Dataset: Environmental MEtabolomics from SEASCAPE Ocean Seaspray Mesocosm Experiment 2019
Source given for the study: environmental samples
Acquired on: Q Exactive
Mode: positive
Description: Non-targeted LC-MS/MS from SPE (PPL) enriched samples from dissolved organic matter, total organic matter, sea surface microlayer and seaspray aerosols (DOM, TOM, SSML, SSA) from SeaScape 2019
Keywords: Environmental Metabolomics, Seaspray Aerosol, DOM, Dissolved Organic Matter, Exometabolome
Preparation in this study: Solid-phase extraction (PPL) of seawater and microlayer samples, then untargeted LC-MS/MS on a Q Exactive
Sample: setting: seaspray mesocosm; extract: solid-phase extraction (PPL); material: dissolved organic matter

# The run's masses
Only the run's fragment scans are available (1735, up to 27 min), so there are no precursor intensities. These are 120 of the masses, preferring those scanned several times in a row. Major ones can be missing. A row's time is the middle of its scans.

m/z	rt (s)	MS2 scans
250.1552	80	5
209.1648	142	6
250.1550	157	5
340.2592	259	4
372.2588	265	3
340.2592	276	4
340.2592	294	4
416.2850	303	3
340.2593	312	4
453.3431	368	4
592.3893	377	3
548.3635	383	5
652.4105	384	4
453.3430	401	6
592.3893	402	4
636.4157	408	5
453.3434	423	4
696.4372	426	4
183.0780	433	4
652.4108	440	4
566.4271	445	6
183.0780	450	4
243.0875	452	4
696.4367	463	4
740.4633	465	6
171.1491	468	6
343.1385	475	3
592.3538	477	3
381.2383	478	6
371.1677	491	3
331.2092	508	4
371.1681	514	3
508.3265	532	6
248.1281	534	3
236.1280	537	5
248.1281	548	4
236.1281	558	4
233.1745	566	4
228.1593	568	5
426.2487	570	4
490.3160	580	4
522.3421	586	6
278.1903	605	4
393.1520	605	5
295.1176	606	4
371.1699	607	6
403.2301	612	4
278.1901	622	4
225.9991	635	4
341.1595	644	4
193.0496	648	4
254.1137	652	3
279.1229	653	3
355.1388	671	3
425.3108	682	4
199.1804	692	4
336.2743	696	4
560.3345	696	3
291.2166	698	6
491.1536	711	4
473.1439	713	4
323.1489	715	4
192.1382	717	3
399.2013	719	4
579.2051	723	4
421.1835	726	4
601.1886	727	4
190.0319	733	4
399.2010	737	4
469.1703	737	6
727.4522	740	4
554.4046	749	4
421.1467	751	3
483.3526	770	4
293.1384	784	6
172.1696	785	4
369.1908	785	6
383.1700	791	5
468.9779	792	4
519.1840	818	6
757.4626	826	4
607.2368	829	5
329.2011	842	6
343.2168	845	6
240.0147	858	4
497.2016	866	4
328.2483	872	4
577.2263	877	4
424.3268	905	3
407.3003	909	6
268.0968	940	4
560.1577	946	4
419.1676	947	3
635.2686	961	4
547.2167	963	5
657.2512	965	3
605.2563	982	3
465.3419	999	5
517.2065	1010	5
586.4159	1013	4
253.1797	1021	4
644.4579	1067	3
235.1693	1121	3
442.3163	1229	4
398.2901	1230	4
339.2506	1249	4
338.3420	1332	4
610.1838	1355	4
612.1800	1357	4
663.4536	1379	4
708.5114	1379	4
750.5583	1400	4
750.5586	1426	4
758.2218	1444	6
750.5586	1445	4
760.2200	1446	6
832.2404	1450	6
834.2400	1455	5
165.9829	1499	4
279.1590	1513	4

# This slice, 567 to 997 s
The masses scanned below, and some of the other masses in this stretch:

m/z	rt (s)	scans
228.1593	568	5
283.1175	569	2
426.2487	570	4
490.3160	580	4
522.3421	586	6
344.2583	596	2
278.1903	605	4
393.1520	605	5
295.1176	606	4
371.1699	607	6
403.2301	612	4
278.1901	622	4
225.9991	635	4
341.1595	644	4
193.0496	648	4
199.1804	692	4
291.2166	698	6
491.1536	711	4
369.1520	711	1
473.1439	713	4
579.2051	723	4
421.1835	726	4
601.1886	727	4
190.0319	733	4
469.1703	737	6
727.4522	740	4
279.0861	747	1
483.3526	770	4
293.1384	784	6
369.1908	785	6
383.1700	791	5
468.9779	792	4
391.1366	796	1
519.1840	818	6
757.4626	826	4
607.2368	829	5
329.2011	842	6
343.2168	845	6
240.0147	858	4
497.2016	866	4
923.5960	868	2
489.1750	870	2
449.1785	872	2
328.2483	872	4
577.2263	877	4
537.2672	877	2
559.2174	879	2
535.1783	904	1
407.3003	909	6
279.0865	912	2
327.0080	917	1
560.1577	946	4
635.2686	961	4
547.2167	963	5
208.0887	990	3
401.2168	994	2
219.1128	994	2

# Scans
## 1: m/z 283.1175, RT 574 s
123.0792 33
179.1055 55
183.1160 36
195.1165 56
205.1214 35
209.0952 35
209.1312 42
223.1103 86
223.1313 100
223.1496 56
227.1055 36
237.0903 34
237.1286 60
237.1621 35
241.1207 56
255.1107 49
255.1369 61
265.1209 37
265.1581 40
Probably not a sample metabolite as such: calcium adduct ion, CaC9H22N3O3Na+.

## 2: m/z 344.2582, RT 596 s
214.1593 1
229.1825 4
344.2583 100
The ion is C22H34NO2+.
Peaks:
344.2583 C22H34NO2+ (precursor)
229.1825 C16H23N+•
214.1593 C15H20N+

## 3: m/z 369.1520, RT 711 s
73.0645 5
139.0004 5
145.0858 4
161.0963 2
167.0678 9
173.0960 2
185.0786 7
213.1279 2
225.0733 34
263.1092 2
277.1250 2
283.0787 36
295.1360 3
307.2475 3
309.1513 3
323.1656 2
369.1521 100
C16H26NaO8+; most likely C16H26O8 as [M+Na]+. No structure assigned.
Peaks:
369.1521 C16H26NaO8+ (precursor)
283.0787 C11H16NaO7+ loss of C5H10O
277.1250 C10H22NaO7+ loss of C6H4O
263.1092 C9H20NaO7+
225.0733 C9H14NaO5+
213.1279 C15H17O+
185.0786 C7H14NaO4+
173.0960 C12H13O+
167.0678 C7H12NaO3+
161.0963 C11H13O+
145.0858 C7H13O3+
139.0004 C4H4NaO4+
73.0645 C4H9O+

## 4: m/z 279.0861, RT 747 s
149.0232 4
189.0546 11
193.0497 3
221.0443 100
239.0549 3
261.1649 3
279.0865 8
The ion is C14H15O6+. Likely class: Benzene and substituted derivatives.
Peaks:
279.0865 C14H15O6+ (precursor)
221.0443 C11H9O5+ loss of C3H6O
189.0546 C11H9O3+ loss of C3H6O3
149.0232 C8H5O3+

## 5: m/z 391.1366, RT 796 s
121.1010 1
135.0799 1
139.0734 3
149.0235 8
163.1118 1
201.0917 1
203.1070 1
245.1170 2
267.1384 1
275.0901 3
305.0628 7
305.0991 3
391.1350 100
C18H24NaO8+; most likely C18H24O8 as [M+Na]+. No structure assigned.
Chance of each structure for C18H24O8 [M+Na]+:
O=C1OCCOCCOCCOCCOCCOC(=O)c2cccc1c2, p=0.13
O=C1OCCOCCOCCOCCOCCOC(=O)c2ccc1cc2, p=0.04
O=C1OCCOCCOCCOCCOCCOC(=O)c2ccccc21 (in silico), p=0.03
not listed, p=0.80
Peaks:
391.1350 C18H24NaO8+ (precursor)
305.0991 C14H18NaO6+ loss of C4H6O2
305.0628 C13H14NaO7+ loss of C5H10O
245.1170 C15H17O3+
203.1070 C13H15O2+
201.0917 C13H13O2+
163.1118 C11H15O+
149.0235 C8H5O3+
139.0734 C6H12NaO2+
135.0799 C9H11O+
121.1010 C9H13+

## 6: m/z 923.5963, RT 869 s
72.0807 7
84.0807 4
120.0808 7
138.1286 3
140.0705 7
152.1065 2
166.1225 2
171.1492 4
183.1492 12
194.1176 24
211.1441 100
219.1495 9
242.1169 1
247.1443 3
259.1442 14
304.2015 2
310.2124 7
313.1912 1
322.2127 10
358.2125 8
Small ions: 140.0705 C7H10NO2+, 120.0808 C8H10N+, 72.0807 C4H10N+.

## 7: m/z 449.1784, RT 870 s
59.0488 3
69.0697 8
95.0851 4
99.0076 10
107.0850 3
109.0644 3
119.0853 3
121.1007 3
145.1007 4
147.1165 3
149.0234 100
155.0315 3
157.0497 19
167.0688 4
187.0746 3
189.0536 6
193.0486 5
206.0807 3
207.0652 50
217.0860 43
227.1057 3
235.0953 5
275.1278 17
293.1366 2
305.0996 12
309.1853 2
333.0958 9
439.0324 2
C21H30NaO9+; most likely C21H30O9 as [M+Na]+. No structure assigned. Likely class: Benzene and substituted derivatives. This ion alone may not settle the call.
Peaks:
305.0996 C14H18NaO6+
275.1278 C16H19O4+
217.0860 C13H13O3+
207.0652 C11H11O4+
193.0486 C10H9O4+
189.0536 C11H9O3+
157.0497 C7H9O4+
149.0234 C8H5O3+
99.0076 C4H3O3+
69.0697 C5H9+

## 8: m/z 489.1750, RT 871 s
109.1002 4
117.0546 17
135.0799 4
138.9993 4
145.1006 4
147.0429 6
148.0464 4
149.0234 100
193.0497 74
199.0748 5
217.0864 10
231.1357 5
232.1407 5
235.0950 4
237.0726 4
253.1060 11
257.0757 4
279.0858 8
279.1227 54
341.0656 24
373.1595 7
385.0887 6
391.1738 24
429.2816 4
Best ion formula, uncertain: C25H29O10+.
Peaks:
391.1738 C21H27O7+ loss of C4H2O3
341.0656 C18H13O7+
279.1227 C15H19O5+
279.0858 C14H15O6+
253.1060 C13H17O5+
217.0864 C13H13O3+
199.0748 C13H11O2+
193.0497 C10H9O4+
149.0234 C8H5O3+
117.0546 C5H9O3+

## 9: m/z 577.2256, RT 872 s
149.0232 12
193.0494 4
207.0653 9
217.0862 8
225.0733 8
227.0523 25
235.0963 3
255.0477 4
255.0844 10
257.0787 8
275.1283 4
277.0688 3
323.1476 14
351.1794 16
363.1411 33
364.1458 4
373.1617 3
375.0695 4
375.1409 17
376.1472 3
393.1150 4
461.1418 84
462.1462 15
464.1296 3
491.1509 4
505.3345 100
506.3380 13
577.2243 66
C27H38NaO12+; most likely C27H38O12 as [M+Na]+. No structure assigned.
Peaks:
577.2243 C27H38NaO12+ (precursor)
491.1509 C22H28NaO11+ loss of C5H10O
461.1418 C21H26NaO10+
393.1150 C17H22NaO9+
375.1409 C18H24NaO7+
363.1411 C17H24NaO7+
351.1794 C19H27O6+
323.1476 C17H23O6+
257.0787 C13H14NaO4+
255.0844 C10H16NaO6+
227.0523 C8H12NaO6+
225.0733 C9H14NaO5+
217.0862 C13H13O3+
207.0653 C11H11O4+
149.0232 C8H5O3+

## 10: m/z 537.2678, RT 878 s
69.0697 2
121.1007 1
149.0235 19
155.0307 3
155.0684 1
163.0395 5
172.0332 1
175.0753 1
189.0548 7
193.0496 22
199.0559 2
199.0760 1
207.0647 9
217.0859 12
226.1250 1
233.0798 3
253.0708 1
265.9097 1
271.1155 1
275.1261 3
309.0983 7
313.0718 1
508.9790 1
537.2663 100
Best ion formula, uncertain: C26H42NaO10+.
Peaks:
537.2663 C26H42NaO10+ (precursor)
275.1261 C14H20NaO4+
271.1155 C11H20NaO6+
253.0708 C12H13O6+
233.0798 C13H13O4+
217.0859 C13H13O3+
207.0647 C11H11O4+
199.0760 C13H11O2+
193.0496 C10H9O4+
189.0548 C11H9O3+
175.0753 C11H11O2+
163.0395 C9H7O3+
155.0684 C6H12NaO3+
155.0307 C5H8NaO4+
149.0235 C8H5O3+
121.1007 C9H13+
69.0697 C5H9+

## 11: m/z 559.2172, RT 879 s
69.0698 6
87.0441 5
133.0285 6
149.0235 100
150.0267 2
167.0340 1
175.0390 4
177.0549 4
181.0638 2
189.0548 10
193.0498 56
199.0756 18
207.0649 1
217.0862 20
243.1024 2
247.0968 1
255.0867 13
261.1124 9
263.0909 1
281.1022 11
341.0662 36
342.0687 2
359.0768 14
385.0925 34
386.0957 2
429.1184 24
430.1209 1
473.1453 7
Ranked ion formulas (unconfirmed): C29H35O11+ 0.89. Assuming C29H35O11+: fragment formulas: 473.1453 C24H25O10+, 429.1184 C22H21O9+, 385.0925 C20H17O8+, 359.0768 C18H15O8+, 341.0662 C18H13O7+, 281.1022 C14H17O6+, 261.1124 C15H17O4+, 255.0867 C12H15O6+, 217.0862 C13H13O3+, 199.0756 C13H11O2+, 193.0498 C10H9O4+, 189.0548 C11H9O3+, 175.0390 C10H7O3+, 149.0235 C8H5O3+, 133.0285 C8H5O2+, 87.0441 C4H7O2+, 69.0698 C5H9+.

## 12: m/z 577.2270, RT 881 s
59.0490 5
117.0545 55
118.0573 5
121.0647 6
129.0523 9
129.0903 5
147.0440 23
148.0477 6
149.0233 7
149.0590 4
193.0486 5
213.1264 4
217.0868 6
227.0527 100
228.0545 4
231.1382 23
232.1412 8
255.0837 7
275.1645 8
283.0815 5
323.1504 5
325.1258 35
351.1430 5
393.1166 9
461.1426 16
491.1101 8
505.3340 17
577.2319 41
C27H38NaO12+; most likely C27H38O12 as [M+Na]+. No structure assigned. This scan alone may not settle the call.
Peaks:
577.2319 C27H38NaO12+ (precursor)
461.1426 C21H26NaO10+
351.1430 C18H23O7+
325.1258 C14H22NaO7+
283.0815 C13H15O7+
275.1645 C17H23O3+
255.0837 C10H16NaO6+
231.1382 C15H19O2+
227.0527 C8H12NaO6+
213.1264 C15H17O+
193.0486 C10H9O4+
149.0590 C9H9O2+
149.0233 C8H5O3+
147.0440 C9H7O2+
129.0903 C7H13O2+
129.0523 C4H10NaO3+
121.0647 C8H9O+
117.0545 C5H9O3+
59.0490 C3H7O+

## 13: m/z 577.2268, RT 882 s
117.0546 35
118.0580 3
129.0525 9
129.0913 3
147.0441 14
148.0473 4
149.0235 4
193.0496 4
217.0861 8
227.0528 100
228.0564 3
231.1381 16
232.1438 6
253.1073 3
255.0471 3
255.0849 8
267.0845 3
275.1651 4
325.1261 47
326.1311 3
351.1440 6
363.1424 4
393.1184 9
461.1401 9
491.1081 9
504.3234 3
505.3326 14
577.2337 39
C27H38NaO12+; most likely C27H38O12 as [M+Na]+. No structure assigned. This scan alone may not settle the call.
Peaks:
461.1401 C21H26NaO10+
393.1184 C19H21O9+
351.1440 C18H23O7+
325.1261 C14H22NaO7+
231.1381 C15H19O2+
227.0528 C8H12NaO6+
217.0861 C13H13O3+
149.0235 C8H5O3+
147.0441 C9H7O2+
129.0525 C4H10NaO3+
117.0546 C5H9O3+

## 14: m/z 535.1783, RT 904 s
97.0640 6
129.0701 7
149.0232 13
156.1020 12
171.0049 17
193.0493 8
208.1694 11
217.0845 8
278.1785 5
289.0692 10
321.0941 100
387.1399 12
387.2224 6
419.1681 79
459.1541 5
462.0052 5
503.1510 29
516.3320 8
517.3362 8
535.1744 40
C24H32NaO12+; most likely C24H32O12 as [M+Na]+. No structure assigned.
Peaks:
535.1744 C24H32NaO12+ (precursor)
503.1510 C23H28NaO11+ loss of CH4O
419.1681 C20H28NaO8+
387.1399 C19H24NaO7+
321.0941 C14H18NaO7+
193.0493 C10H9O4+
149.0232 C8H5O3+
129.0701 C10H9+
97.0640 C6H9O+

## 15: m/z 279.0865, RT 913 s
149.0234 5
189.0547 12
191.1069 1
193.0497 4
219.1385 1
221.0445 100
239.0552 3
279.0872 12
The ion is C14H15O6+. Likely class: Benzene and substituted derivatives.
Peaks:
279.0872 C14H15O6+ (precursor)
221.0445 C11H9O5+ loss of C3H6O
189.0547 C11H9O3+ loss of C3H6O3
149.0234 C8H5O3+

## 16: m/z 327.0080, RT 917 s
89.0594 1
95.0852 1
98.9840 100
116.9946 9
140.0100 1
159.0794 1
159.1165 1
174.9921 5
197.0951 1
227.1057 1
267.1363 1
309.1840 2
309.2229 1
The ion is C9H19Cl3O4P+. Likely class: Organic phosphoric acids and derivatives.
Chance of each structure for C9H18Cl3O4P [M+H]+:
Tris(1-chloro-2-propyl)phosphate, CC(CCl)OP(=O)(OC(C)CCl)OC(C)CCl, p=0.28
bis(1-chloropropan-2-yl) 2-chloropropyl phosphate, CC(Cl)COP(=O)(OC(C)CCl)OC(C)CCl, p=0.05
Tris(2-chloropropyl) phosphate, CC(Cl)COP(=O)(OCC(C)Cl)OCC(C)Cl, p=0.04
not listed, p=0.63

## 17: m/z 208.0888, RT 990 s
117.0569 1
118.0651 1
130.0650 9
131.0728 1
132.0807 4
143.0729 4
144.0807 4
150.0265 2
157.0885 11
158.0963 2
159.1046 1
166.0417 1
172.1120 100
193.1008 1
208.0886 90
C12H15ClN+; most likely C12H14ClN as [M+H]+. No structure assigned.
Peaks:
208.0886 C12H15ClN+ (precursor)
172.1120 C12H14N+ loss of HCl
144.0807 C10H10N+ loss of C2H5Cl
130.0650 C9H8N+ loss of C3H7Cl

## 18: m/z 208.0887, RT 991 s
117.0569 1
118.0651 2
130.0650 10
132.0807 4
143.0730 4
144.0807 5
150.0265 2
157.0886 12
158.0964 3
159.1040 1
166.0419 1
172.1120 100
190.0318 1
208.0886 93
C12H15ClN+; most likely C12H14ClN as [M+H]+. No structure assigned.
Peaks:
208.0886 C12H15ClN+ (precursor)
172.1120 C12H14N+ loss of HCl
144.0807 C10H10N+ loss of C2H5Cl
130.0650 C9H8N+ loss of C3H7Cl

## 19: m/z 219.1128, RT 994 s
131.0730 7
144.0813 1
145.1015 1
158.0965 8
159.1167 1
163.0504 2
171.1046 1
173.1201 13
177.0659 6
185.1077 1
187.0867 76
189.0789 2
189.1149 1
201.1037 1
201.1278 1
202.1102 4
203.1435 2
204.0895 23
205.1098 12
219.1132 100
C12H15N2O2+; most likely C12H14N2O2 as [M+H]+. No structure assigned.
Chance of each structure for C12H14N2O2 [M+H]+:
2,2,4-trimethyl-6-nitro-1H-quinoline, CC1=CC(C)(C)Nc2ccc([N+](=O)[O-])cc21, p=0.31
2,2,4-trimethyl-7-nitro-1H-quinoline, CC1=CC(C)(C)Nc2cc([N+](=O)[O-])ccc21, p=0.21
1,3,3-trimethyl-2-methylidene-5-nitroindole, C=C1N(C)c2ccc([N+](=O)[O-])cc2C1(C)C, p=0.06
not listed, p=0.42
Peaks:
219.1132 C12H15N2O2+ (precursor)
204.0895 C11H12N2O2+•
187.0867 C11H11N2O+ loss of CH4O
177.0659 C9H9N2O2+ loss of C3H6
158.0965 C11H12N+ loss of CH3NO2

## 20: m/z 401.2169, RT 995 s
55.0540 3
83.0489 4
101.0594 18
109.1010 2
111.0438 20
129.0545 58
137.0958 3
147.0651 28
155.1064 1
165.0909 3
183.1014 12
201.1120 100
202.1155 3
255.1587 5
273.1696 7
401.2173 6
The ion is C20H33O8+. Likely class: Carboxylic acids and derivatives.
Peaks:
401.2173 C20H33O8+ (precursor)
273.1696 C14H25O5+
255.1587 C14H23O4+
201.1120 C10H17O4+
183.1014 C10H15O3+
147.0651 C6H11O4+
129.0545 C6H9O3+
111.0438 C6H7O2+
101.0594 C5H9O2+
83.0489 C5H7O+

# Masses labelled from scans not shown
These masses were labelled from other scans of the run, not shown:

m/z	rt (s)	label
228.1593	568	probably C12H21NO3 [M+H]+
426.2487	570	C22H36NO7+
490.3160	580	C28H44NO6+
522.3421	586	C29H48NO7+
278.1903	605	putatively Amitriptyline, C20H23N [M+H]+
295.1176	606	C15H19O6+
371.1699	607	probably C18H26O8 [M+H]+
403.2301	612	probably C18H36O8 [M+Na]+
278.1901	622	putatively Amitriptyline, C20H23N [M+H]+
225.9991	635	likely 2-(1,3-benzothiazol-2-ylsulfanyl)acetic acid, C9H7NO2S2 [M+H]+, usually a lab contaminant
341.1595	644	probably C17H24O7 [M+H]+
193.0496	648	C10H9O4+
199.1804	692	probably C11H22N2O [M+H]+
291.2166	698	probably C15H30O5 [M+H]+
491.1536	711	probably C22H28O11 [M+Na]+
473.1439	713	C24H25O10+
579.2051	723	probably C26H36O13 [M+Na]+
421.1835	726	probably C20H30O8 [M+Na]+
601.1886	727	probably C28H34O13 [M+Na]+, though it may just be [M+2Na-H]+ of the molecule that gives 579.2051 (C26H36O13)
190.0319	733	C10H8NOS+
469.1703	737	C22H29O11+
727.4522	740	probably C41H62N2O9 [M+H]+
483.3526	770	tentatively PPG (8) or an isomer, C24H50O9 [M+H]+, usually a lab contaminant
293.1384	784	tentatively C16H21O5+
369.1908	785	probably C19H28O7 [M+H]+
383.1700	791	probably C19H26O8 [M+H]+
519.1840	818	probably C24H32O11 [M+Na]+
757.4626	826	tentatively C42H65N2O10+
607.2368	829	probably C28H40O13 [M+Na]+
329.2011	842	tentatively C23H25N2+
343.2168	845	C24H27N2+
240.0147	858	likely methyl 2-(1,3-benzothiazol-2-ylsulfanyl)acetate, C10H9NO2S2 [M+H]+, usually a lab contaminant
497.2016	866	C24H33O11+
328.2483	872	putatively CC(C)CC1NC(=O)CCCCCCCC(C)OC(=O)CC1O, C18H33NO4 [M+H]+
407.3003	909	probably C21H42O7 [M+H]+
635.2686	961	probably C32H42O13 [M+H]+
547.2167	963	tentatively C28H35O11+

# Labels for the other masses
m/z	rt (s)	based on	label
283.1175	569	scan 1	probably a calcium adduct ion
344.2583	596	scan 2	C22H34NO2+
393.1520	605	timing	probably [M+Na]+ of the molecule that gives 371.1699 (C18H26O8)
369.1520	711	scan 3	probably C16H26O8 [M+Na]+
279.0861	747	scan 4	C14H15O6+
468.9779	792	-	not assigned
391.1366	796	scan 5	probably C18H24O8 [M+Na]+
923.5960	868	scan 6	not assigned
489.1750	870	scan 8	tentatively C25H29O10+
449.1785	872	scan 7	probably C21H30O9 [M+Na]+
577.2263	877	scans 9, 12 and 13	probably C27H38O12 [M+Na]+
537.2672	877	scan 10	tentatively C26H42NaO10+
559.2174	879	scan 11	not assigned
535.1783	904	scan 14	probably C24H32O12 [M+Na]+
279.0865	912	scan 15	C14H15O6+
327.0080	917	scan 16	C9H19Cl3O4P+
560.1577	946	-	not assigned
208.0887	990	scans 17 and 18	probably C12H14ClN [M+H]+
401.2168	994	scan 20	C20H33O8+
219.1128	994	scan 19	probably C12H14N2O2 [M+H]+

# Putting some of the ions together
- At 607 s, 2 masses probably come from one molecule, C18H26O8: 371.1699 [M+H]+ and 393.1520 [M+Na]+.